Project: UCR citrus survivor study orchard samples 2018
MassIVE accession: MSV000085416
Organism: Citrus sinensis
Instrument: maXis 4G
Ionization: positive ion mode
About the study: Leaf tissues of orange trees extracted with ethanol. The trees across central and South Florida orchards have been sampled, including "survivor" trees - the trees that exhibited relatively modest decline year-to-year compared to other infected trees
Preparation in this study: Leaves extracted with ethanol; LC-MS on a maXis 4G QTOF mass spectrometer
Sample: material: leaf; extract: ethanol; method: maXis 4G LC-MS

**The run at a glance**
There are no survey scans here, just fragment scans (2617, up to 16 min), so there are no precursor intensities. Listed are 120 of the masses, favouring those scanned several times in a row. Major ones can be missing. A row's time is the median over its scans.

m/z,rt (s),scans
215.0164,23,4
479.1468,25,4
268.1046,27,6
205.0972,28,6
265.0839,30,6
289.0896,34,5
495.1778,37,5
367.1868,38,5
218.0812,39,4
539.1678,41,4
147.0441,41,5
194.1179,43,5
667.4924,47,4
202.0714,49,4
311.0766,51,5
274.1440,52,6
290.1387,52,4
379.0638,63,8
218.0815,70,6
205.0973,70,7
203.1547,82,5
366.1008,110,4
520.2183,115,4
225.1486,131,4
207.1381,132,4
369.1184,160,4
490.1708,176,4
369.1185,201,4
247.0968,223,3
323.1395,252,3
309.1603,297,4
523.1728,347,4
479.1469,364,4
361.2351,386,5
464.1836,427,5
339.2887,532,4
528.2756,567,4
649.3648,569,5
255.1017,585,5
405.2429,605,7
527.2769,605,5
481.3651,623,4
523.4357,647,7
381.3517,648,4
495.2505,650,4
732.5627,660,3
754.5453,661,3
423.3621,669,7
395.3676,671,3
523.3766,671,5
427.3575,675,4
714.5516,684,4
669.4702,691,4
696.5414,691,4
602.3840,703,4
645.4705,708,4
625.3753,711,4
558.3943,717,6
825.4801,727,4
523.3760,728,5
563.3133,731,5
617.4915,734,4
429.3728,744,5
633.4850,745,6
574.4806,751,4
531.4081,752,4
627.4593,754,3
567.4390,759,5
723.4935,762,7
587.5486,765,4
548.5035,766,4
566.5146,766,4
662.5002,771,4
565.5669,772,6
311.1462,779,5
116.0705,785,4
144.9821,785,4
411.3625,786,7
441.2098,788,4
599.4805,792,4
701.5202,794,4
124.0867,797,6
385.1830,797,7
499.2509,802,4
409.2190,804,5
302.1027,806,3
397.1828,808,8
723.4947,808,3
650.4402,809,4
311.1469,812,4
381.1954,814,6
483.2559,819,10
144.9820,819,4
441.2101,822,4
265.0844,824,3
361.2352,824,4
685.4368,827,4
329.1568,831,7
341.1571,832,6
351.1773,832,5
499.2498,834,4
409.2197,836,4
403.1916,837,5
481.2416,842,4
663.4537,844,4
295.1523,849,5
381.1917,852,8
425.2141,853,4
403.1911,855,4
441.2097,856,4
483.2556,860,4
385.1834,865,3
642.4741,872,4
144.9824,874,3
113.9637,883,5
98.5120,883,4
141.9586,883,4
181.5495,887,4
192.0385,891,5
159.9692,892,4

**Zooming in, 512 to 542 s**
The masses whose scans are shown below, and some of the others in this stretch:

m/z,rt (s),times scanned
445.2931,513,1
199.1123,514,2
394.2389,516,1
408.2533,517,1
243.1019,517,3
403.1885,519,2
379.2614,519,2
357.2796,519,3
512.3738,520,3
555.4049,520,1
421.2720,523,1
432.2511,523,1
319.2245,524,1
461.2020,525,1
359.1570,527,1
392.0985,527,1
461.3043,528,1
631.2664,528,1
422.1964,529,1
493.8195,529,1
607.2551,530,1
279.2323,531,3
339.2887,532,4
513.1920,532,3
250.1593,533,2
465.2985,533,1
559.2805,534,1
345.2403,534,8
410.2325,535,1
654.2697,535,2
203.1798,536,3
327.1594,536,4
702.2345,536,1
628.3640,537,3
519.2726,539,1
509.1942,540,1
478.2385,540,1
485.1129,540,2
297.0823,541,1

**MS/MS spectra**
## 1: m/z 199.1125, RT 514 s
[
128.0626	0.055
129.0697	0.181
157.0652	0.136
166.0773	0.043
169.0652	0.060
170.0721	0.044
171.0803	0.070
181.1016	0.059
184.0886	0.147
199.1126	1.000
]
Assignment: Composition C14H15O+; not identified further.
Fragment ions: 128.0626: C10H8+• | 129.0697: C10H9+ (loss of C4H6O) | 157.0652: C11H9O+ (loss of C3H6) | 166.0773: C13H10+• | 169.0652: C12H9O+ (loss of C2H6) | 170.0721: C12H10O+• | 171.0803: C12H11O+ (loss of C2H4) | 181.1016: C14H13+ (loss of H2O) | 184.0886: C13H12O+• | 199.1126: C14H15O+ precursor

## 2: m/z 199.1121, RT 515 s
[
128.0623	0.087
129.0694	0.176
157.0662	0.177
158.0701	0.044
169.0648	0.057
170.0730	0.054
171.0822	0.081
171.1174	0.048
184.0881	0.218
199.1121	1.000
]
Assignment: Composition C14H15O+; not identified further.
Fragment ions: 128.0623: C10H8+• | 129.0694: C10H9+ (loss of C4H6O) | 169.0648: C12H9O+ (loss of C2H6) | 170.0730: C12H10O+• | 171.1174: C13H15+ (loss of CO) | 184.0881: C13H12O+• | 199.1121: C14H15O+ precursor

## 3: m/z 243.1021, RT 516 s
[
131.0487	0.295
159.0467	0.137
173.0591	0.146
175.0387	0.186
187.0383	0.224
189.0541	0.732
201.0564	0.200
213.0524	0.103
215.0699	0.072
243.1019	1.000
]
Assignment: Composition C15H15O3+; not identified further.
Fragment ions: 131.0487: C9H7O+ (loss of C6H8O2) | 173.0591: C11H9O2+ (loss of C4H6O) | 175.0387: C10H7O3+ (loss of C5H8) | 187.0383: C11H7O3+ (loss of C4H8) | 189.0541: C11H9O3+ (loss of C4H6) | 215.0699: C13H11O3+ (loss of C2H4) | 243.1019: C15H15O3+ precursor

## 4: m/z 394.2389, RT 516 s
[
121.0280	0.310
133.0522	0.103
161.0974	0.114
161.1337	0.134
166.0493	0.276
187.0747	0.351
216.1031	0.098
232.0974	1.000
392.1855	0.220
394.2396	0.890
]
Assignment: Formula: undetermined. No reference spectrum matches.

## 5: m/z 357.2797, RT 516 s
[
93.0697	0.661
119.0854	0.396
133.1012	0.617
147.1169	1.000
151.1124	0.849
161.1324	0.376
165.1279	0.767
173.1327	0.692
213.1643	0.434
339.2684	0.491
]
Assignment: Composition C24H37O2+; not identified further.
Fragment ions: 93.0697: C7H9+ | 119.0854: C9H11+ | 133.1012: C10H13+ | 147.1169: C11H15+ | 151.1124: C10H15O+ | 161.1324: C12H17+ (loss of C12H20O2) | 165.1279: C11H17O+ (loss of C13H20O) | 173.1327: C13H17+ (loss of C11H20O2) | 213.1643: C16H21+ (loss of C8H16O2) | 339.2684: C24H35O+ (loss of H2O)

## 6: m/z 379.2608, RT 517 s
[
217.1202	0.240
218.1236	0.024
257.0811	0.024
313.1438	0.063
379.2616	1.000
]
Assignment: Composition C24H36NaO2+; not identified further. Another ion of the same compound would help confirm this.
Fragment ions: 217.1202: C12H18NaO2+ (loss of C12H18) | 379.2616: C24H36NaO2+ precursor

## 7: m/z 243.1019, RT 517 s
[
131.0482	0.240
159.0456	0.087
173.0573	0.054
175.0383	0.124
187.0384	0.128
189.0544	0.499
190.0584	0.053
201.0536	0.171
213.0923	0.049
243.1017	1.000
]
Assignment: Composition C15H15O3+; not identified further.
Fragment ions: 131.0482: C9H7O+ (loss of C6H8O2) | 175.0383: C10H7O3+ (loss of C5H8) | 187.0384: C11H7O3+ (loss of C4H8) | 189.0544: C11H9O3+ (loss of C4H6) | 201.0536: C12H9O3+ (loss of C3H6) | 243.1017: C15H15O3+ precursor

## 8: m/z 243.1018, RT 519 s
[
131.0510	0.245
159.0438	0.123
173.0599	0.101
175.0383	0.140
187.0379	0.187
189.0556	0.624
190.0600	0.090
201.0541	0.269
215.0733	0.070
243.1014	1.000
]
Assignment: Composition C15H15O3+; not identified further.
Fragment ions: 159.0438: C10H7O2+ (loss of C5H8O) | 173.0599: C11H9O2+ (loss of C4H6O) | 175.0383: C10H7O3+ (loss of C5H8) | 187.0379: C11H7O3+ (loss of C4H8) | 189.0556: C11H9O3+ (loss of C4H6) | 201.0541: C12H9O3+ (loss of C3H6) | 243.1014: C15H15O3+ precursor

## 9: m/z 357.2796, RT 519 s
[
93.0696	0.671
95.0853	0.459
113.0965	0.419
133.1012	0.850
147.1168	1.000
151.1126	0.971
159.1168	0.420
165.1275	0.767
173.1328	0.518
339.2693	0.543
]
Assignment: Composition C24H37O2+; not identified further.
Fragment ions: 93.0696: C7H9+ | 95.0853: C7H11+ | 113.0965: C7H13O+ | 133.1012: C10H13+ | 147.1168: C11H15+ | 151.1126: C10H15O+ | 159.1168: C12H15+ (loss of C12H22O2) | 165.1275: C11H17O+ (loss of C13H20O) | 173.1328: C13H17+ (loss of C11H20O2) | 339.2693: C24H35O+ (loss of H2O)

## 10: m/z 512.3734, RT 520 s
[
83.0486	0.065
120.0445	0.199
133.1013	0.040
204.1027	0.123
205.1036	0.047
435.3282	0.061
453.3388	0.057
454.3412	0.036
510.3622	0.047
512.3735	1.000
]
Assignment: Ion formula probably C32H50NO4+. A better scan would help confirm this.
Fragment ions: 83.0486: C5H7O+ | 120.0445: C7H6NO+ | 133.1013: C10H13+ | 204.1027: C12H14NO2+ | 435.3282: C30H43O2+ (loss of C2H7NO2) | 453.3388: C30H45O3+ (loss of C2H5NO) | 454.3412: C30H46O3+• | 512.3735: C32H50NO4+ precursor

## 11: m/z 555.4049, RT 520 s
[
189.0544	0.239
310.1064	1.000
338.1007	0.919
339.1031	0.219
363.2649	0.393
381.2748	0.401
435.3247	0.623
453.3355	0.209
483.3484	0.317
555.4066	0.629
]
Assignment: Ion formula probably C35H55O5+. A better scan would help confirm this.

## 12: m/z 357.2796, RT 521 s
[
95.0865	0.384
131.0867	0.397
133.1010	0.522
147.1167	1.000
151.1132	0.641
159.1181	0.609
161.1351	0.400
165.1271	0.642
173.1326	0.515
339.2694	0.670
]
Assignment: Composition C24H37O2+; not identified further.
Fragment ions: 95.0865: C7H11+ | 133.1010: C10H13+ | 147.1167: C11H15+ | 165.1271: C11H17O+ (loss of C13H20O) | 173.1326: C13H17+ (loss of C11H20O2) | 339.2694: C24H35O+ (loss of H2O)

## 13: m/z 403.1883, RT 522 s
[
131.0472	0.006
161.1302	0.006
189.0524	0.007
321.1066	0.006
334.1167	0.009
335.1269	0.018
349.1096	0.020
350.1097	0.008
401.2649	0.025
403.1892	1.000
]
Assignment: Composition C24H28NaO4+; not identified further. A better scan would help confirm this.

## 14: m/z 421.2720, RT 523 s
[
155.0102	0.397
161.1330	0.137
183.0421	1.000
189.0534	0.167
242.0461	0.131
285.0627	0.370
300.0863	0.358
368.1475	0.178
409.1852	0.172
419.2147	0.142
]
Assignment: Ion formula probably C21H42O6P+. A better scan would help confirm this.

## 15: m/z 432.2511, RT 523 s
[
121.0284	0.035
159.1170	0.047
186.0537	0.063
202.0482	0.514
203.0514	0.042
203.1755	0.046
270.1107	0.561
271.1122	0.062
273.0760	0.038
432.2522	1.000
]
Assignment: Ion formula probably C26H35NNaO3+. Another ion of the same compound would help confirm this.
Fragment ions: 121.0284: C7H5O2+ | 159.1170: C12H15+ | 186.0537: C11H8NO2+ | 202.0482: C9H9NNaO3+ | 432.2522: C26H35NNaO3+ precursor

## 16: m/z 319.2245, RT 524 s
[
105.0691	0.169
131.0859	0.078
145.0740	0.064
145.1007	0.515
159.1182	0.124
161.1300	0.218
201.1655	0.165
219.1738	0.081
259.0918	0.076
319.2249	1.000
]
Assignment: Ion formula probably C18H32NaO3+.
Fragment ions: 105.0691: C8H9+ | 131.0859: C10H11+ | 145.1007: C11H13+ | 219.1738: C15H23O+ | 319.2249: C18H32NaO3+ precursor

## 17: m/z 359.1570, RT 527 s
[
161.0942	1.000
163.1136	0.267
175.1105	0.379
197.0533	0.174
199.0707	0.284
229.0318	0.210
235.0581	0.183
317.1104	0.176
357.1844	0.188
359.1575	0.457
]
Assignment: Losses from the precursor: C3H6 to 317.1104. Formula: undetermined. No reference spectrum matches.

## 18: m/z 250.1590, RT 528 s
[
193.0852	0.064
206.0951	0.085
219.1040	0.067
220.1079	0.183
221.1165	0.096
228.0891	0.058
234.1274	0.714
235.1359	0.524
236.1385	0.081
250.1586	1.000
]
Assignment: Likely formula C18H19N ([M+H]+, ion C18H20N+). A better scan would help confirm this.
Fragment ions: 206.0951: C15H12N+ (loss of C3H8) | 234.1274: C17H16N+ (loss of CH4) | 235.1359: C17H17N+• | 250.1586: C18H20N+ precursor

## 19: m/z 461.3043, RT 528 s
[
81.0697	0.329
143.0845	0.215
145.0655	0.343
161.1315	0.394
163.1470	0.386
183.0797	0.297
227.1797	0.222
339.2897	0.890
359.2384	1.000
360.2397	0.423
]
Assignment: By mass alone: 81.0697 C6H9+. Formula: undetermined. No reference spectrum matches.

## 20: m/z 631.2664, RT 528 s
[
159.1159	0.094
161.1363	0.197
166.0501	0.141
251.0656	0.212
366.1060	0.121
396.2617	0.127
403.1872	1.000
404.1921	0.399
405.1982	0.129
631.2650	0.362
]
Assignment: Composition C38H40NaO7+; not identified further. A better scan would help confirm this.

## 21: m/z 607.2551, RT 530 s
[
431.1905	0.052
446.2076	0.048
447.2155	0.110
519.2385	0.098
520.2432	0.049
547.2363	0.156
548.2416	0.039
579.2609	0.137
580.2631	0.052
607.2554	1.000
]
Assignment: Ion formula probably C35H35N4O6+.
Fragment ions: 431.1905: C21H27N4O6+ (loss of C14H8) | 446.2076: C26H28N3O4+ (loss of C9H7NO2) | 519.2385: C32H31N4O3+ (loss of C3H4O3) | 547.2363: C33H31N4O4+ (loss of C2H4O2) | 579.2609: C34H35N4O5+ (loss of CO) | 607.2554: C35H35N4O6+ precursor

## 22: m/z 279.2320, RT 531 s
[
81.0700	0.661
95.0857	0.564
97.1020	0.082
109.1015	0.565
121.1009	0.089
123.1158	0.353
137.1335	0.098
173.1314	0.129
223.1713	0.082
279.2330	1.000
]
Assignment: Composition C18H31O2+; not identified further. Likely class: Fatty Acyls.
Fragment ions: 81.0700: C6H9+ (loss of C12H22O2) | 95.0857: C7H11+ (loss of C11H20O2) | 97.1020: C7H13+ (loss of C11H18O2) | 109.1015: C8H13+ (loss of C10H18O2) | 121.1009: C9H13+ (loss of C9H18O2) | 123.1158: C9H15+ (loss of C9H16O2) | 279.2330: C18H31O2+ precursor

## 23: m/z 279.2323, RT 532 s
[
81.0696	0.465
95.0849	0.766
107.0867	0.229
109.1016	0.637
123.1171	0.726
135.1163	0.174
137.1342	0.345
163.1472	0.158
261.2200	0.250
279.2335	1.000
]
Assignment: Composition C18H31O2+; not identified further.
Fragment ions: 81.0696: C6H9+ (loss of C12H22O2) | 95.0849: C7H11+ (loss of C11H20O2) | 109.1016: C8H13+ (loss of C10H18O2) | 123.1171: C9H15+ (loss of C9H16O2) | 135.1163: C10H15+ (loss of C8H16O2) | 163.1472: C12H19+ (loss of C6H12O2) | 261.2200: C18H29O+ (loss of H2O) | 279.2335: C18H31O2+ precursor

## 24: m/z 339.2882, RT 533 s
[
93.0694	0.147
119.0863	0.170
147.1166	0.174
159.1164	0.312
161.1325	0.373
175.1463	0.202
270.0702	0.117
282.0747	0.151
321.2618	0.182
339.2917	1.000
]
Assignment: Ion formula probably C21H39O3+.

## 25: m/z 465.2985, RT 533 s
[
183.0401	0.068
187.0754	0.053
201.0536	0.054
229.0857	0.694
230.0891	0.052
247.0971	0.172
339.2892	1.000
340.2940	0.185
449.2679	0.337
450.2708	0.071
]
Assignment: [M+H]+ of C23H45O7P; a weak lead is CCCCCCCCC=CCCCCCCCC(=O)OCC(O)COP(=O)(O)OCC or something close to it. Likely class: Glycerophospholipids.
Ranked candidates for C23H45O7P [M+H]+: CCCCCCCCC=CCCCCCCCC(=O)OCC(O)COP(=O)(O)OCC, p=0.14 | CCCCCCCCC=CCCCCCCCC(=O)OCC(O)COP(=O)(OC)OC, p=0.08 | something else, p=0.78
Fragment ions: 187.0754: C12H11O2+ | 339.2892: C21H39O3+ (loss of C2H7O4P) | 449.2679: C22H42O7P+ (loss of CH4)

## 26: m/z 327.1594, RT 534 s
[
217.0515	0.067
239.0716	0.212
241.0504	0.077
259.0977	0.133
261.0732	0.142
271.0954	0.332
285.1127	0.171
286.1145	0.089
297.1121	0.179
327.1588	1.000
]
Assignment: Likely formula C20H22O4 ([M+H]+, ion C20H23O4+).
Ranked candidates for C20H22O4 [M+H]+: Dentatin, C=CC(C)(C)c1c2c(c(OC)c3ccc(=O)oc13)C=CC(C)(C)O2, p=0.29 | C=CC(C)(C)c1c(OC)c2c(c3ccc(=O)oc13)OC(C)(C)C=C2, p=0.17 | something else, p=0.54
Fragment ions: 239.0716: C15H11O3+ (loss of C5H12O) | 241.0504: C14H9O4+ (loss of C6H14) | 259.0977: C15H15O4+ (loss of C5H8) | 271.0954: C16H15O4+ (loss of C4H8) | 285.1127: C17H17O4+ (loss of C3H6) | 297.1121: C18H17O4+ (loss of C2H6)

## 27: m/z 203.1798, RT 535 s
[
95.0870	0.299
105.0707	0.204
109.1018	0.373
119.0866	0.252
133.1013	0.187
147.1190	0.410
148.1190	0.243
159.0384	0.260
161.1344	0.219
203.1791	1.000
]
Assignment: Composition C15H23+; not identified further.

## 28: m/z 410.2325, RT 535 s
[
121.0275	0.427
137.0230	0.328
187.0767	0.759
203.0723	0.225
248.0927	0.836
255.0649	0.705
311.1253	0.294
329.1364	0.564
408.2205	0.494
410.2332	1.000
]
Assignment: Formula: undetermined. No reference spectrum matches.

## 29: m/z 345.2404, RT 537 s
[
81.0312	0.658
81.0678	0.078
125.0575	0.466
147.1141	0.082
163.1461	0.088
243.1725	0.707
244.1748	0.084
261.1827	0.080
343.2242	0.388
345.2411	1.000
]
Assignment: Composition C20H34NaO3+; not identified further.
Ranked candidates for C20H34O3 [M+Na]+: CC(C)CC(=O)OC1CC(C)(C)C2CCC3(C)CC12CCC3O, p=0.06 | CC(C)CC(=O)OC1CC2(C)OC(C)(C)C1CC1C(C)CCC12, p=0.06 | CC1=CCC2(C)CCC(O)(C(C)C)C2C(OC(=O)CC(C)C)C1, p=0.04 | something else, p=0.84
Fragment ions: 81.0312: C3H6NaO+ | 125.0575: C5H10NaO2+ | 243.1725: C15H24NaO+ (loss of C5H10O2) | 261.1827: C15H26NaO2+ (loss of C5H8O) | 345.2411: C20H34NaO3+ precursor

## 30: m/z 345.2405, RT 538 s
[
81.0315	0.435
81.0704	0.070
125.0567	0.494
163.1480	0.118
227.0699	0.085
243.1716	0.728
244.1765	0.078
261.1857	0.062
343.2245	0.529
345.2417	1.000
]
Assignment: Composition C20H34NaO3+; not identified further.
Ranked candidates for C20H34O3 [M+Na]+: CC(C)CC(=O)OC1CC(C)(C)C2CCC3(C)CC12CCC3O, p=0.06 | CC(C)CC(=O)OC1CC2(C)OC(C)(C)C1CC1C(C)CCC12, p=0.06 | CC1=CCC2(C)CCC(O)(C(C)C)C2C(OC(=O)CC(C)C)C1, p=0.04 | something else, p=0.84
Fragment ions: 81.0315: C3H6NaO+ | 81.0704: C6H9+ | 125.0567: C5H10NaO2+ | 163.1480: C12H19+ (loss of C8H15NaO3) | 243.1716: C15H24NaO+ (loss of C5H10O2) | 261.1857: C17H25O2+ | 345.2417: C20H34NaO3+ precursor

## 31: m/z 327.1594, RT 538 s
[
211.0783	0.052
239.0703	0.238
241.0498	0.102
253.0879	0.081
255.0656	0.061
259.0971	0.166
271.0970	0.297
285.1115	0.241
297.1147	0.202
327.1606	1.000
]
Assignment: Likely formula C20H22O4 ([M+H]+, ion C20H23O4+).
Ranked candidates for C20H22O4 [M+H]+: Dentatin, C=CC(C)(C)c1c2c(c(OC)c3ccc(=O)oc13)C=CC(C)(C)O2, p=0.29 | C=CC(C)(C)c1c(OC)c2c(c3ccc(=O)oc13)OC(C)(C)C=C2, p=0.17 | something else, p=0.54
Fragment ions: 239.0703: C15H11O3+ (loss of C5H12O) | 241.0498: C14H9O4+ (loss of C6H14) | 255.0656: C15H11O4+ (loss of C5H12) | 259.0971: C15H15O4+ (loss of C5H8) | 271.0970: C16H15O4+ (loss of C4H8) | 285.1115: C17H17O4+ (loss of C3H6)

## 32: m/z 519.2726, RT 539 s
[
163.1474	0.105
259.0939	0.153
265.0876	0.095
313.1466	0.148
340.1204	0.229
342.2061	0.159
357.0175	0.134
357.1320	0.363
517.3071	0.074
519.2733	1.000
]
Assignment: Ion formula probably C30H40NaO6+. Another ion of the same compound would help confirm this.

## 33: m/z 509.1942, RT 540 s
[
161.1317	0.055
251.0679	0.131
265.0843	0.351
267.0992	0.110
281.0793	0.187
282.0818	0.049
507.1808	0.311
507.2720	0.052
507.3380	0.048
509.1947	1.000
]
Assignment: By mass alone: 161.1317 C12H17+. Formula: undetermined. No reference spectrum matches.

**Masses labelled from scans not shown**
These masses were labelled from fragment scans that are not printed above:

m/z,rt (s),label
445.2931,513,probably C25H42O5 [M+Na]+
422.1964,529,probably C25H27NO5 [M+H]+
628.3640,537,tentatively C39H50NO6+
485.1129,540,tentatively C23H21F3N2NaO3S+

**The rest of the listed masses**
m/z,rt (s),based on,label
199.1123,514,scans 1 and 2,C14H15O+
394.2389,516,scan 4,unlabelled
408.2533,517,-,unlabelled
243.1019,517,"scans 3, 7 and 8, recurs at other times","C15H15O3+ (perhaps background, or a peak's tail)"
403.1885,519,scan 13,probably C24H28NaO4+
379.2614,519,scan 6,probably C24H36NaO2+
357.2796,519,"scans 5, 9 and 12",C24H37O2+
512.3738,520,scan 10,tentatively C32H50NO4+
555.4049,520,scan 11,tentatively C35H55O5+
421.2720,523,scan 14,tentatively C21H42O6P+
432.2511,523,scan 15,tentatively C26H35NNaO3+
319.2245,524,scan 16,tentatively C18H32NaO3+
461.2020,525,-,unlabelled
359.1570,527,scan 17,unlabelled
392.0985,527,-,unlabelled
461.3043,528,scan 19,unlabelled
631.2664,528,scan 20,probably C38H40NaO7+
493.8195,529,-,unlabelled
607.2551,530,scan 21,tentatively C35H35N4O6+
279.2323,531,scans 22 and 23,C18H31O2+
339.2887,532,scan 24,tentatively C21H39O3+
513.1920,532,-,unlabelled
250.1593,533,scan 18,probably C18H19N [M+H]+
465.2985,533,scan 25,"tentatively CCCCCCCCC=CCCCCCCCC(=O)OCC(O)COP(=O)(O)OCC or an isomer, C23H45O7P [M+H]+"
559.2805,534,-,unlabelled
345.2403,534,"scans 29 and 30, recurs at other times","C20H34NaO3+ (perhaps background, or a peak's tail)"
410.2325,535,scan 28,unlabelled
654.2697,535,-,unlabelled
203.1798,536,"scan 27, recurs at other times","probably C15H23+ (perhaps background, or a peak's tail)"
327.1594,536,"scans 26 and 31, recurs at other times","probably C20H22O4 [M+H]+ (perhaps background, or a peak's tail)"
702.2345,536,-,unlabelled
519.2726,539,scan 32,tentatively C30H40NaO6+
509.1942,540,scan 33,unlabelled
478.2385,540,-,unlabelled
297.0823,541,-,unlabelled